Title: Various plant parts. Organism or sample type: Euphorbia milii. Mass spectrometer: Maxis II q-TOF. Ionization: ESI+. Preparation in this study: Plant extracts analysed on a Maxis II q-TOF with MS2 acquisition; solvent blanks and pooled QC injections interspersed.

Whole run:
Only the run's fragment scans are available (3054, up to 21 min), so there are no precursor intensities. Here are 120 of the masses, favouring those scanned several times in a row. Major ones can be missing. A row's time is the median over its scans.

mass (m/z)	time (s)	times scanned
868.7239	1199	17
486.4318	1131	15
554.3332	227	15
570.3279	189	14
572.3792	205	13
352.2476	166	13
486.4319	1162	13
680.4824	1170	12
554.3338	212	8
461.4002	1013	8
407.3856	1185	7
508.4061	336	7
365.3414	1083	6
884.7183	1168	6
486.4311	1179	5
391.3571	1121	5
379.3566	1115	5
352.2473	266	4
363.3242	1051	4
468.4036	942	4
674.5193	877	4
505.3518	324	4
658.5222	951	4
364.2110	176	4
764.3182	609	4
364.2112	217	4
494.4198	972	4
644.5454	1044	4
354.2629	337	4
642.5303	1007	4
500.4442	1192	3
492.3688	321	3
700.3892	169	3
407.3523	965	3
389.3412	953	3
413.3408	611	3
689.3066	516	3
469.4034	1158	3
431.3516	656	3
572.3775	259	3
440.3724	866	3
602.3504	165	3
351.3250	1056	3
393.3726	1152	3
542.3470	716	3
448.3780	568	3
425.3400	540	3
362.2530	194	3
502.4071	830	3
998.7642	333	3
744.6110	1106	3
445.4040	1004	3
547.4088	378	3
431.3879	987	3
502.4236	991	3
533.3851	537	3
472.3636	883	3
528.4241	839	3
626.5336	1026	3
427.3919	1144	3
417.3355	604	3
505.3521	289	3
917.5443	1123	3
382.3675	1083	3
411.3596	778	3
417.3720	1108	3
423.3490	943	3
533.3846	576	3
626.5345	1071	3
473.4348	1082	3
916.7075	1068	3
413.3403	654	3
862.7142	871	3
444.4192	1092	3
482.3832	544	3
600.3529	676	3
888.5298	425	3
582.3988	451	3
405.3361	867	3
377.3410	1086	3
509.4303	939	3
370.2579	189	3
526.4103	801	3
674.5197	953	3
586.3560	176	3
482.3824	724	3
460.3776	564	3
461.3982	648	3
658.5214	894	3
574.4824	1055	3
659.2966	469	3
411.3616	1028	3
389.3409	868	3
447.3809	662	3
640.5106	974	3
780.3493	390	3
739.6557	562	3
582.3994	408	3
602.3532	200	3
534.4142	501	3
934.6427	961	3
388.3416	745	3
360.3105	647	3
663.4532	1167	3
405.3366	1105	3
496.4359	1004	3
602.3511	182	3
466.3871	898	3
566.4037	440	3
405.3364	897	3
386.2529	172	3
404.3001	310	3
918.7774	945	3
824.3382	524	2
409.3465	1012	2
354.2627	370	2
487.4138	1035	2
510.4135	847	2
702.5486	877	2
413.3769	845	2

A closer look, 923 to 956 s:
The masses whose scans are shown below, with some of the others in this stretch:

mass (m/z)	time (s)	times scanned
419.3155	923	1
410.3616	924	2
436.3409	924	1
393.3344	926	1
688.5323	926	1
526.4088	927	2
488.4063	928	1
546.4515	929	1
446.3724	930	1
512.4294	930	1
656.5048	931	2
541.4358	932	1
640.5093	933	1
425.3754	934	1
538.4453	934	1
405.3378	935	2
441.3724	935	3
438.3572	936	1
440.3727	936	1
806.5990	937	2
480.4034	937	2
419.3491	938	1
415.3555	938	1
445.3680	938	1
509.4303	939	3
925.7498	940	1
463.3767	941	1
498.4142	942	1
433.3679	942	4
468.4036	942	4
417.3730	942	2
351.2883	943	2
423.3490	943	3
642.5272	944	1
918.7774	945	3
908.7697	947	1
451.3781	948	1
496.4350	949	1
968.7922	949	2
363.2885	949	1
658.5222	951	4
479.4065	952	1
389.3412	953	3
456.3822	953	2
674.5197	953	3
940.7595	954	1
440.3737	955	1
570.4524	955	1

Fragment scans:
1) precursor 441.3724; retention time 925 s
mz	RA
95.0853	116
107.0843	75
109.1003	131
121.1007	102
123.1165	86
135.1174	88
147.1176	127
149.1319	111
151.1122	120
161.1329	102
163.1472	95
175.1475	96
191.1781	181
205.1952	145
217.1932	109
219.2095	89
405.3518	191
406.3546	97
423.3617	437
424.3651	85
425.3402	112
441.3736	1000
The ion is C30H49O2+. Estimated probability 1.00.
Fragment ions: 441.3736 precursor | 425.3402 C29H45O2+ loss of CH4 | 423.3617 C30H47O+ loss of H2O | 405.3518 C30H45+ loss of 2 H2O | 219.2095 C16H27+ | 217.1932 C16H25+ | 205.1952 C15H25+ | 191.1781 C14H23+ | 175.1475 C13H19+ | 163.1472 C12H19+ | 151.1122 C10H15O+ | 147.1176 C11H15+ | 135.1174 C10H15+ | 123.1165 C9H15+ | 109.1003 C8H13+ | 107.0843 C8H11+ | 95.0853 C7H11+

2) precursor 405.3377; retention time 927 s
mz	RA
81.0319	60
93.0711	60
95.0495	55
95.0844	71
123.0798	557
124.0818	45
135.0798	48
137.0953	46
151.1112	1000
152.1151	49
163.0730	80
Precursor ion composition C26H45O3+; no structure assigned.
Fragment ions: 151.1112 C10H15O+ | 137.0953 C9H13O+ | 135.0798 C9H11O+ | 123.0798 C8H11O+ | 95.0844 C7H11+ | 95.0495 C6H7O+ | 93.0711 C7H9+ | 81.0319 C5H5O+

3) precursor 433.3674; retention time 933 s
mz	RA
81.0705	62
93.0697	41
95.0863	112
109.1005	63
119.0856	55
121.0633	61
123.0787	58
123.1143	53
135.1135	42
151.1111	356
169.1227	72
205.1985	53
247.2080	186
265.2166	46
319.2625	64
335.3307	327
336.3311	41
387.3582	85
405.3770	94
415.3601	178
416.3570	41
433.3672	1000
The ion is C28H49O3+. Estimated probability 0.91.
Fragment ions: 433.3672 precursor | 415.3601 C28H47O2+ loss of H2O | 387.3582 C27H47O+ loss of CH2O2 | 335.3307 C23H43O+ loss of C5H6O2 | 319.2625 C21H35O2+ | 265.2166 C17H29O2+ | 247.2080 C17H27O+ | 169.1227 C10H17O2+ | 151.1111 C10H15O+ | 123.0787 C8H11O+ | 121.0633 C8H9O+ | 119.0856 C9H11+ | 109.1005 C8H13+ | 95.0863 C7H11+ | 93.0697 C7H9+ | 81.0705 C6H9+

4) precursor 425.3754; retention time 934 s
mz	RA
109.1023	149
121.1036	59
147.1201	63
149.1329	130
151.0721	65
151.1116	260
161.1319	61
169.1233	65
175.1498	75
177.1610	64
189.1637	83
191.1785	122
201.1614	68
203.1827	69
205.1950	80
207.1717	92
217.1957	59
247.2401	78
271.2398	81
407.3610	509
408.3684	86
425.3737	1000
The ion is C30H49O+. Estimated probability 0.98.
Possible structures for C30H52O3 [M+H-2H2O]+ (probability): Protopanaxadiol, CC(C)=CCCC(C)(O)C1CCC2(C)C1C(O)CC1C3(C)CCC(O)C(C)(C)C3CCC12C: 0.24 | other: 0.76
Fragment ions: 425.3737 precursor | 271.2398 C20H31+ | 247.2401 C18H31+ | 217.1957 C16H25+ | 207.1717 C14H23O+ | 205.1950 C15H25+ | 201.1614 C15H21+ | 191.1785 C14H23+ | 189.1637 C14H21+ | 175.1498 C13H19+ | 151.1116 C10H15O+ | 109.1023 C8H13+

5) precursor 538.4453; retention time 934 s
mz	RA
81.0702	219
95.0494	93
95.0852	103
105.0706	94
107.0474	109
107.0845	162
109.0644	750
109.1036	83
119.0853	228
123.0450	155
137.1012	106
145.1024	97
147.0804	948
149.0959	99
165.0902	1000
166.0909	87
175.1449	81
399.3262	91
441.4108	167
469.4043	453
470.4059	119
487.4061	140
Candidate ion formulas, none certain: C32H60NO5+, score 0.74. The first would be C32H56O5 as [M+NH4]+. Assuming C32H60NO5+: peaks explained: 441.4108 C31H53O+, 165.0902 C10H13O2+, 149.0959 C10H13O+, 147.0804 C10H11O+, 145.1024 C11H13+, 123.0450 C7H7O2+, 119.0853 C9H11+, 109.0644 C7H9O+, 107.0845 C8H11+, 107.0474 C7H7O+, 105.0706 C8H9+, 95.0852 C7H11+, 95.0494 C6H7O+, 81.0702 C6H9+.

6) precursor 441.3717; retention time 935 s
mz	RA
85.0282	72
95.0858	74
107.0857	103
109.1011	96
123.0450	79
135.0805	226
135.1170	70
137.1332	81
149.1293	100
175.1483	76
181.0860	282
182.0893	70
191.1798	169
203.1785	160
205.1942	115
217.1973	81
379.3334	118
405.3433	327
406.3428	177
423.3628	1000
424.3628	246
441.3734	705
The ion is C30H49O2+. Estimated probability 0.99.
Fragment ions: 441.3734 precursor | 423.3628 C30H47O+ loss of H2O | 379.3334 C28H43+ loss of C2H6O2 | 205.1942 C15H25+ | 203.1785 C15H23+ | 191.1798 C14H23+ | 175.1483 C13H19+ | 137.1332 C10H17+ | 135.1170 C10H15+ | 135.0805 C9H11O+ | 123.0450 C7H7O2+ | 109.1011 C8H13+ | 107.0857 C8H11+ | 95.0858 C7H11+ | 85.0282 C4H5O2+

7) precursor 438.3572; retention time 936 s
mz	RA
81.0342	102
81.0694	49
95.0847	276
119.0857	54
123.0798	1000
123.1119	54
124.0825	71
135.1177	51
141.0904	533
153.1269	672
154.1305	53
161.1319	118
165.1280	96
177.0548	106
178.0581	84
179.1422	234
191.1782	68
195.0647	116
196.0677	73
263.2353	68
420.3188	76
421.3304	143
Ion formula probably C26H48NO4+. Estimated probability 0.89.
Fragment ions: 421.3304 C26H45O4+ loss of NH3 | 263.2353 C18H31O+ | 195.0647 C10H11O4+ | 191.1782 C14H23+ | 179.1422 C12H19O+ | 177.0548 C10H9O3+ | 165.1280 C11H17O+ | 153.1269 C10H17O+ | 141.0904 C8H13O2+ | 135.1177 C10H15+ | 123.0798 C8H11O+ | 119.0857 C9H11+ | 95.0847 C7H11+ | 81.0694 C6H9+ | 81.0342 C5H5O+

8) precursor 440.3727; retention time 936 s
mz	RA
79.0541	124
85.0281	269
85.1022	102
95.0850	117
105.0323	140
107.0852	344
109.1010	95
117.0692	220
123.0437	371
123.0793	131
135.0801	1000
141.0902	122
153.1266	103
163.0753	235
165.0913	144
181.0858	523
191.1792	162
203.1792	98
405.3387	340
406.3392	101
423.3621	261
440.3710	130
Ion formula probably C26H50NO4+. Estimated probability 0.54.
Fragment ions: 440.3710 precursor | 405.3387 C26H45O3+ loss of H2O + NH3 | 203.1792 C15H23+ | 191.1792 C14H23+ | 181.0858 C10H13O3+ | 165.0913 C10H13O2+ | 163.0753 C10H11O2+ | 153.1266 C10H17O+ | 141.0902 C8H13O2+ | 135.0801 C9H11O+ | 123.0793 C8H11O+ | 123.0437 C7H7O2+ | 117.0692 C9H9+ | 109.1010 C8H13+ | 107.0852 C8H11+ | 105.0323 C7H5O+ | 95.0850 C7H11+ | 85.1022 C6H13+ | 85.0281 C4H5O2+ | 79.0541 C6H7+

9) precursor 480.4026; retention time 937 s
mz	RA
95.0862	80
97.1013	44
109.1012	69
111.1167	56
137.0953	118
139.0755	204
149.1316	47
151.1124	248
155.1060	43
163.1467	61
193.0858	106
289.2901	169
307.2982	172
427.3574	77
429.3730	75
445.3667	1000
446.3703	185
Likely formula C29H50O4 ([M+NH4]+, ion C29H54NO4+). Estimated probability 0.89.
Fragment ions: 445.3667 C29H49O3+ loss of H2O + NH3 | 427.3574 C29H47O2+ loss of 2 H2O + NH3 | 307.2982 C21H39O+ | 289.2901 C21H37+ | 193.0858 C11H13O3+ | 163.1467 C12H19+ | 155.1060 C9H15O2+ | 151.1124 C10H15O+ | 139.0755 C8H11O2+ | 137.0953 C9H13O+ | 111.1167 C8H15+ | 109.1012 C8H13+ | 97.1013 C7H13+ | 95.0862 C7H11+

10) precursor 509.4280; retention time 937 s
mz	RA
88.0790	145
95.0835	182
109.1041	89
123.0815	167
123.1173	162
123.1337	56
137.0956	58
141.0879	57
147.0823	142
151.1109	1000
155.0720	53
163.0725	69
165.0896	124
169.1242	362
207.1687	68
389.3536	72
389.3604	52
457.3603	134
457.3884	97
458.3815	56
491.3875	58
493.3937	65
Ion formula probably C30H57N2O4+. Another ion of the same compound would help confirm this. Estimated probability 0.84.
Fragment ions: 493.3937 C29H53N2O4+ loss of CH4 | 389.3604 C23H49O4+ | 389.3536 C25H45N2O+ | 207.1687 C9H23N2O3+ | 165.0896 C10H13O2+ | 163.0725 C5H11N2O4+ | 151.1109 C10H15O+ | 137.0956 C9H13O+ | 123.1173 C9H15+ | 123.0815 C8H11O+ | 95.0835 C7H11+

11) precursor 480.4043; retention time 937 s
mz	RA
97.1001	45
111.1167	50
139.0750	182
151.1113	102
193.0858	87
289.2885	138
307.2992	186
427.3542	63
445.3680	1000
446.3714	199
Likely formula C29H50O4 ([M+NH4]+, ion C29H54NO4+). Estimated probability 0.91.
Fragment ions: 445.3680 C29H49O3+ loss of H2O + NH3 | 427.3542 C29H47O2+ loss of 2 H2O + NH3 | 307.2992 C21H39O+ | 289.2885 C21H37+ | 193.0858 C11H13O3+ | 151.1113 C10H15O+ | 139.0750 C8H11O2+ | 111.1167 C8H15+ | 97.1001 C7H13+

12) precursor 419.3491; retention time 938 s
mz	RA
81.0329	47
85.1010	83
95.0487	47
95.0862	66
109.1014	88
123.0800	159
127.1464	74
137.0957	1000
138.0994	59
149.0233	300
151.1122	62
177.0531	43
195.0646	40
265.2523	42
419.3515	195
Low-mass fragments fit 127.1464 C9H19+, 109.1014 C8H13+, 95.0862 C7H11+, 85.1010 C6H13+. Candidate ion formulas, none certain: C27H47O3+, score 0.40.

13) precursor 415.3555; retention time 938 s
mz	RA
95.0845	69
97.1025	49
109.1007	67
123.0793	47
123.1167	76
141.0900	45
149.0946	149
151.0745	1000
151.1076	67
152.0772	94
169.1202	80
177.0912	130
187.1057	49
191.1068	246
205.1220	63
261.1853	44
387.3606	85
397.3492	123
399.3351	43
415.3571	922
Likely formula C28H46O2 ([M+H]+, ion C28H47O2+). Estimated probability 0.75. Class: Prenol lipids.
Possible structures for C28H46O2 [M+H]+ (probability): CC(=CCCC1(C)CCc2cc(O)c(C)c(C)c2O1)CCCC(C)CCCC(C)C: 0.13 | CC(C)=CCCC(C)CCCC(C)CCCC1(C)CCc2cc(O)c(C)c(C)c2O1: 0.12 | CC(C)=CCCC(C)CCCC(C)CCCC1(C)CCc2c(C)c(O)cc(C)c2O1: 0.09 | CC(=CCCC(C)CCCC1(C)CCc2cc(O)c(C)c(C)c2O1)CCCC(C)C: 0.07 | dehydro-gamma-tocopherol, Cc1c(O)cc2c(c1C)OC(C)(CCCC(C)CCCC(C)CCCC(C)C)C=C2: 0.06 | other: 0.53
Fragment ions: 415.3571 precursor | 397.3492 C28H45O+ loss of H2O | 387.3606 C27H47O+ loss of CO | 261.1853 C17H25O2+ | 205.1220 C13H17O2+ | 191.1068 C12H15O2+ | 177.0912 C11H13O2+ | 169.1202 C10H17O2+ | 151.0745 C9H11O2+ | 149.0946 C10H13O+ | 141.0900 C8H13O2+ | 123.1167 C9H15+ | 123.0793 C8H11O+ | 109.1007 C8H13+ | 97.1025 C7H13+ | 95.0845 C7H11+

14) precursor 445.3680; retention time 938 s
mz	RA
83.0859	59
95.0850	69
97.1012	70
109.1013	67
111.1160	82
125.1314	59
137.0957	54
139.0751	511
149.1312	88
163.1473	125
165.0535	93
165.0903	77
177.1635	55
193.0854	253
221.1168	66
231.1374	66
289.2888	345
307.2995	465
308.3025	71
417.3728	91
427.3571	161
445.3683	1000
Ion formula probably C29H49O3+. This scan alone may not settle the call. Estimated probability 0.77.
Possible structures for C29H48O3 [M+H]+ (probability): CC(=O)Oc1cc(C)c2c(c1)CCC(C)(CCCC(C)CCCC(C)CCCC(C)C)O2: 0.07 | CC(=CCC1=C(C)C(=O)C2(C)OC2(C)C1=O)CCCC(C)CCCC(C)CCCC(C)C: 0.03 | other: 0.90
Fragment ions: 445.3683 precursor | 427.3571 C29H47O2+ loss of H2O | 417.3728 C28H49O2+ loss of CO | 307.2995 C21H39O+ | 289.2888 C21H37+ | 231.1374 C15H19O2+ | 221.1168 C13H17O3+ | 193.0854 C11H13O3+ | 177.1635 C13H21+ | 165.0903 C10H13O2+ | 165.0535 C9H9O3+ | 163.1473 C12H19+ | 139.0751 C8H11O2+ | 137.0957 C9H13O+ | 125.1314 C9H17+ | 111.1160 C8H15+ | 109.1013 C8H13+ | 97.1012 C7H13+ | 95.0850 C7H11+ | 83.0859 C6H11+

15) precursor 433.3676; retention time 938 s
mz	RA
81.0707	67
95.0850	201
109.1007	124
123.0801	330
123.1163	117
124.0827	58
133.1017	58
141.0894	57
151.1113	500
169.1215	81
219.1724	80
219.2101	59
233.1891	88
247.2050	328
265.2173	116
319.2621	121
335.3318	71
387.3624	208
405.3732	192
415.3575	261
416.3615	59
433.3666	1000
The ion is C28H49O3+. Estimated probability 0.96.
Fragment ions: 433.3666 precursor | 415.3575 C28H47O2+ loss of H2O | 405.3732 C27H49O2+ loss of CO | 387.3624 C27H47O+ loss of CH2O2 | 335.3318 C23H43O+ loss of C5H6O2 | 319.2621 C21H35O2+ | 265.2173 C17H29O2+ | 247.2050 C17H27O+ | 233.1891 C16H25O+ | 219.2101 C16H27+ | 219.1724 C15H23O+ | 169.1215 C10H17O2+ | 151.1113 C10H15O+ | 141.0894 C8H13O2+ | 123.1163 C9H15+ | 123.0801 C8H11O+ | 109.1007 C8H13+ | 95.0850 C7H11+ | 81.0707 C6H9+

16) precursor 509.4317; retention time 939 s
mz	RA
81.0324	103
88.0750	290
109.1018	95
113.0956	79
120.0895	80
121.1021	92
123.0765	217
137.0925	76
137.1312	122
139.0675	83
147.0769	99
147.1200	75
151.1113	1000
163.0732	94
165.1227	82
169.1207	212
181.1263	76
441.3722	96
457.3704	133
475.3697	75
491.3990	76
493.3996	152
The ion is C30H57N2O4+. Another ion of the same compound would help confirm this. Estimated probability 0.92.
Fragment ions: 493.3996 C29H53N2O4+ loss of CH4 | 169.1207 C10H17O2+ | 165.1227 C6H17N2O3+ | 163.0732 C10H11O2+ | 151.1113 C10H15O+ | 147.0769 C5H11N2O3+ | 137.1312 C10H17+ | 137.0925 C4H13N2O3+ | 123.0765 C3H11N2O3+ | 113.0956 C7H13O+ | 109.1018 C8H13+ | 88.0750 C4H10NO+ | 81.0324 C5H5O+

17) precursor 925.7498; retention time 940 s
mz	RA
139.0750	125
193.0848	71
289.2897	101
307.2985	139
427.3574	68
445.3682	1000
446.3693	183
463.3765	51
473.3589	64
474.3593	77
Elutes with scan 9, and the two masses fit one molecule, C29H50O4, as [M+NH4]+ there and [2M+H]+ here. So this ion is probably C58H101O8+.
Fragment ions: 473.3589 C30H49O4+ | 463.3765 C29H51O4+ | 445.3682 C29H49O3+ | 427.3574 C29H47O2+ | 307.2985 C21H39O+ | 289.2897 C21H37+ | 193.0848 C11H13O3+ | 139.0750 C8H11O2+

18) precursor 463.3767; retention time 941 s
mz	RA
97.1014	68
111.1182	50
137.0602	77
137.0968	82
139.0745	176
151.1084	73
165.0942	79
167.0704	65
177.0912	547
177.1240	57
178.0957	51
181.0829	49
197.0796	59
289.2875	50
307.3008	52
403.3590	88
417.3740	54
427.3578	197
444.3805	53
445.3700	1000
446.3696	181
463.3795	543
Appears at about the same time as scan 9, and the two masses fit one molecule, C29H50O4, as [M+NH4]+ there and [M+H]+ here. So this ion is probably C29H51O4+.
Possible structures for C29H50O4 [M+H]+ (probability): CC1=C(C)C(=O)C2(CCC(C)(O)CCCC(C)CCCC(C)CCCC(C)C)OC2(C)C1=O: 0.11 | Alpha-Tocospiro A, CC(=O)C1(O)C(C)=C(C)C(=O)C12CCC(C)(CCCC(C)CCCC(C)CCCC(C)C)O2: 0.10 | CC1=C(CCC(C)(O)CCCC(C)CCCC(C)CCCC(C)C)C(=O)C2(C)OC2(C)C1=O: 0.10 | CC(=O)C12OC(C)(CCCC(C)CCCC(C)CCCC(C)C)CCC1(O)C(=O)C(C)=C2C: 0.05 | CC1=C2CCC(C)(CCCC(C)CCCC(C)CCCC(C)C)OC23OC3(C)C(C)(O)C1=O: 0.03 | other: 0.61
Fragment ions: 463.3795 precursor | 445.3700 C29H49O3+ loss of H2O | 427.3578 C29H47O2+ loss of 2 H2O | 417.3740 C28H49O2+ loss of CH2O2 | 403.3590 C27H47O2+ loss of C2H4O2 | 307.3008 C21H39O+ | 289.2875 C21H37+ | 197.0796 C10H13O4+ | 177.0912 C11H13O2+ | 167.0704 C9H11O3+ | 139.0745 C8H11O2+ | 137.0968 C9H13O+ | 137.0602 C8H9O2+ | 111.1182 C8H15+ | 97.1014 C7H13+

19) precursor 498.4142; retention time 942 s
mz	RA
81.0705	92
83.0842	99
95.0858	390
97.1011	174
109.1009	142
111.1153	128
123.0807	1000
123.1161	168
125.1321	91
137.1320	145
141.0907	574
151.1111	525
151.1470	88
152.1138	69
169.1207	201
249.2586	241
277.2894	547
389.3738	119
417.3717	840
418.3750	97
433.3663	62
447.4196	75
Ion formula probably C29H56NO5+. Estimated probability 0.54.
Fragment ions: 433.3663 C28H49O3+ | 417.3717 C28H49O2+ | 389.3738 C27H49O+ | 277.2894 C20H37+ | 249.2586 C18H33+ | 169.1207 C10H17O2+ | 151.1470 C11H19+ | 151.1111 C10H15O+ | 141.0907 C8H13O2+ | 137.1320 C10H17+ | 125.1321 C9H17+ | 123.1161 C9H15+ | 123.0807 C8H11O+ | 111.1153 C8H15+ | 109.1009 C8H13+ | 97.1011 C7H13+ | 95.0858 C7H11+ | 83.0842 C6H11+ | 81.0705 C6H9+

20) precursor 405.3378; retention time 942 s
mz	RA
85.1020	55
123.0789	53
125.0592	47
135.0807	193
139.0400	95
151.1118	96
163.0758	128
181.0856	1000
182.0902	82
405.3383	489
Candidate ion formulas, none certain: C26H45O3+, score 0.72. Assuming C26H45O3+: peaks explained: 181.0856 C10H13O3+, 163.0758 C10H11O2+, 151.1118 C10H15O+, 139.0400 C7H7O3+, 135.0807 C9H11O+, 125.0592 C7H9O2+, 123.0789 C8H11O+, 85.1020 C6H13+.

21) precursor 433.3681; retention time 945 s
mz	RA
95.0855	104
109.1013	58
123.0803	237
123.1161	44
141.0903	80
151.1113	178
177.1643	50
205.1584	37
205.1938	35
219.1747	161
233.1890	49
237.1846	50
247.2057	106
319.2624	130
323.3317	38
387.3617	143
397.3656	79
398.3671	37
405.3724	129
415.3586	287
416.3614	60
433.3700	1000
The ion is C28H49O3+. Estimated probability 0.96.
Fragment ions: 433.3700 precursor | 415.3586 C28H47O2+ loss of H2O | 405.3724 C27H49O2+ loss of CO | 387.3617 C27H47O+ loss of CH2O2 | 323.3317 C22H43O+ | 319.2624 C21H35O2+ | 247.2057 C17H27O+ | 237.1846 C15H25O2+ | 233.1890 C16H25O+ | 219.1747 C15H23O+ | 205.1938 C15H25+ | 205.1584 C14H21O+ | 177.1643 C13H21+ | 151.1113 C10H15O+ | 141.0903 C8H13O2+ | 123.1161 C9H15+ | 123.0803 C8H11O+ | 109.1013 C8H13+ | 95.0855 C7H11+

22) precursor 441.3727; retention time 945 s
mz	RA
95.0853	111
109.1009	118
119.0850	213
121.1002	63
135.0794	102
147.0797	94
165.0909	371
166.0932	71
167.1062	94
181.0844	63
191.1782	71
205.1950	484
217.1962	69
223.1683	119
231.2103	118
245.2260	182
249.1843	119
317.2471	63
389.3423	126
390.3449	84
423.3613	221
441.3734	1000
The ion is C30H49O2+. Estimated probability 0.99.
Fragment ions: 441.3734 precursor | 423.3613 C30H47O+ loss of H2O | 389.3423 C26H45O2+ loss of C4H4 | 317.2471 C21H33O2+ | 249.1843 C16H25O2+ | 245.2260 C18H29+ | 231.2103 C17H27+ | 223.1683 C14H23O2+ | 217.1962 C16H25+ | 205.1950 C15H25+ | 191.1782 C14H23+ | 167.1062 C10H15O2+ | 165.0909 C10H13O2+ | 147.0797 C10H11O+ | 135.0794 C9H11O+ | 119.0850 C9H11+ | 109.1009 C8H13+ | 95.0853 C7H11+

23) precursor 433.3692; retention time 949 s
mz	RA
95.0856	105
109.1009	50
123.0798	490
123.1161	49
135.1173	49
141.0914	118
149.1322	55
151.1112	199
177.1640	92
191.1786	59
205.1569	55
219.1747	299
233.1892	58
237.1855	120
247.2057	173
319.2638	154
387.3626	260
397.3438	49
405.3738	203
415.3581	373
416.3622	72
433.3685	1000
The ion is C28H49O3+. Estimated probability 0.96.
Fragment ions: 433.3685 precursor | 415.3581 C28H47O2+ loss of H2O | 405.3738 C27H49O2+ loss of CO | 397.3438 C28H45O+ loss of 2 H2O | 387.3626 C27H47O+ loss of CH2O2 | 319.2638 C21H35O2+ | 247.2057 C17H27O+ | 237.1855 C15H25O2+ | 233.1892 C16H25O+ | 219.1747 C15H23O+ | 205.1569 C14H21O+ | 191.1786 C14H23+ | 177.1640 C13H21+ | 151.1112 C10H15O+ | 141.0914 C8H13O2+ | 135.1173 C10H15+ | 123.1161 C9H15+ | 123.0798 C8H11O+ | 109.1009 C8H13+ | 95.0856 C7H11+

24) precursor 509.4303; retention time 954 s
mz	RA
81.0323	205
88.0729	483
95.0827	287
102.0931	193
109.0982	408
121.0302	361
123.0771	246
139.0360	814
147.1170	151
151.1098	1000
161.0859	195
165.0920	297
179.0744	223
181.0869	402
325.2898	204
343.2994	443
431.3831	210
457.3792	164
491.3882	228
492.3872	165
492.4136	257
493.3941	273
The ion is C30H57N2O4+. Another ion of the same compound would help confirm this.

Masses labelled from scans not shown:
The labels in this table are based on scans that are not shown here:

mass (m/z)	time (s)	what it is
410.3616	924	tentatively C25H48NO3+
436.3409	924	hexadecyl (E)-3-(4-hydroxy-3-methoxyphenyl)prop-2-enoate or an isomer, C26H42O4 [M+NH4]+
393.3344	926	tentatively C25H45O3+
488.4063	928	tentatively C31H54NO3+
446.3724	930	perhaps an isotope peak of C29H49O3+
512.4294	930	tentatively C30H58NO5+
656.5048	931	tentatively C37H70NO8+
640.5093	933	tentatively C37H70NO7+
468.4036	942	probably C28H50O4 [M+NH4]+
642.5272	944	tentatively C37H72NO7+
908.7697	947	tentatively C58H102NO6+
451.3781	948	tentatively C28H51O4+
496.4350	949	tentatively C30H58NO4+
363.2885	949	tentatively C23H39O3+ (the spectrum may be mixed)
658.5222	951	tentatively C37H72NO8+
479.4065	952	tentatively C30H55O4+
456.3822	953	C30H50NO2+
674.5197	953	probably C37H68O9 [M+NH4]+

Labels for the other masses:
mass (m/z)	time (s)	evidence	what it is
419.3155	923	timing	probably [M+H]+ of the molecule that gives 436.3409 (C26H42O4)
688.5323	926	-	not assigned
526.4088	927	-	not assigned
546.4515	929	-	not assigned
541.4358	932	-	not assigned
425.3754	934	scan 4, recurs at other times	C30H49O+ (perhaps background, or a peak's tail)
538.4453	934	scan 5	not assigned
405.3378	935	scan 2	C26H45O3+
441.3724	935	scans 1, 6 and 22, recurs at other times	C30H49O2+ (perhaps background, or a peak's tail)
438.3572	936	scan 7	tentatively C26H48NO4+
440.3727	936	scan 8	tentatively C26H50NO4+
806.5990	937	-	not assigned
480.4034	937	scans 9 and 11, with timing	probably [M+NH4]+ of the molecule that gives 463.3767 (C29H50O4)
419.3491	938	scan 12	not assigned
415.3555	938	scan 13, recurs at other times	probably C28H46O2 [M+H]+ (perhaps background, or a peak's tail)
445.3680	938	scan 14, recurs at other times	tentatively C29H49O3+ (perhaps background, or a peak's tail)
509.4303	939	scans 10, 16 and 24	tentatively C30H57N2O4+
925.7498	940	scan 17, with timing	probably [2M+H]+ of the molecule that gives 463.3767 (C29H50O4)
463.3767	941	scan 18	probably C29H50O4 [M+H]+
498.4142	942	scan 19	tentatively C29H56NO5+
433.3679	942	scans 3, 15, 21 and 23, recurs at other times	C28H49O3+ (perhaps background, or a peak's tail)
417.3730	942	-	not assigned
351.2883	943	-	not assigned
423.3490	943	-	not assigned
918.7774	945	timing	probably [2M+NH4]+ of the molecule that gives 468.4036 (C28H50O4)
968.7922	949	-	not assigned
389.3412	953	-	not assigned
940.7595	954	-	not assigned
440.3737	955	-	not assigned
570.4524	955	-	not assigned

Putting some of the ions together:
- At 924 s, 2 masses probably come from one molecule, hexadecyl (E)-3-(4-hydroxy-3-methoxyphenyl)prop-2-enoate or an isomer (C26H42O4): 436.3409 [M+NH4]+ and 419.3155 [M+H]+.
- At 941 s, 3 masses probably come from one molecule, C29H50O4: 463.3767 [M+H]+, 480.4034 [M+NH4]+ and 925.7498 [2M+H]+.
- At 942 s, 2 masses probably come from one molecule, C28H50O4: 468.4036 [M+NH4]+ and 918.7774 [2M+NH4]+.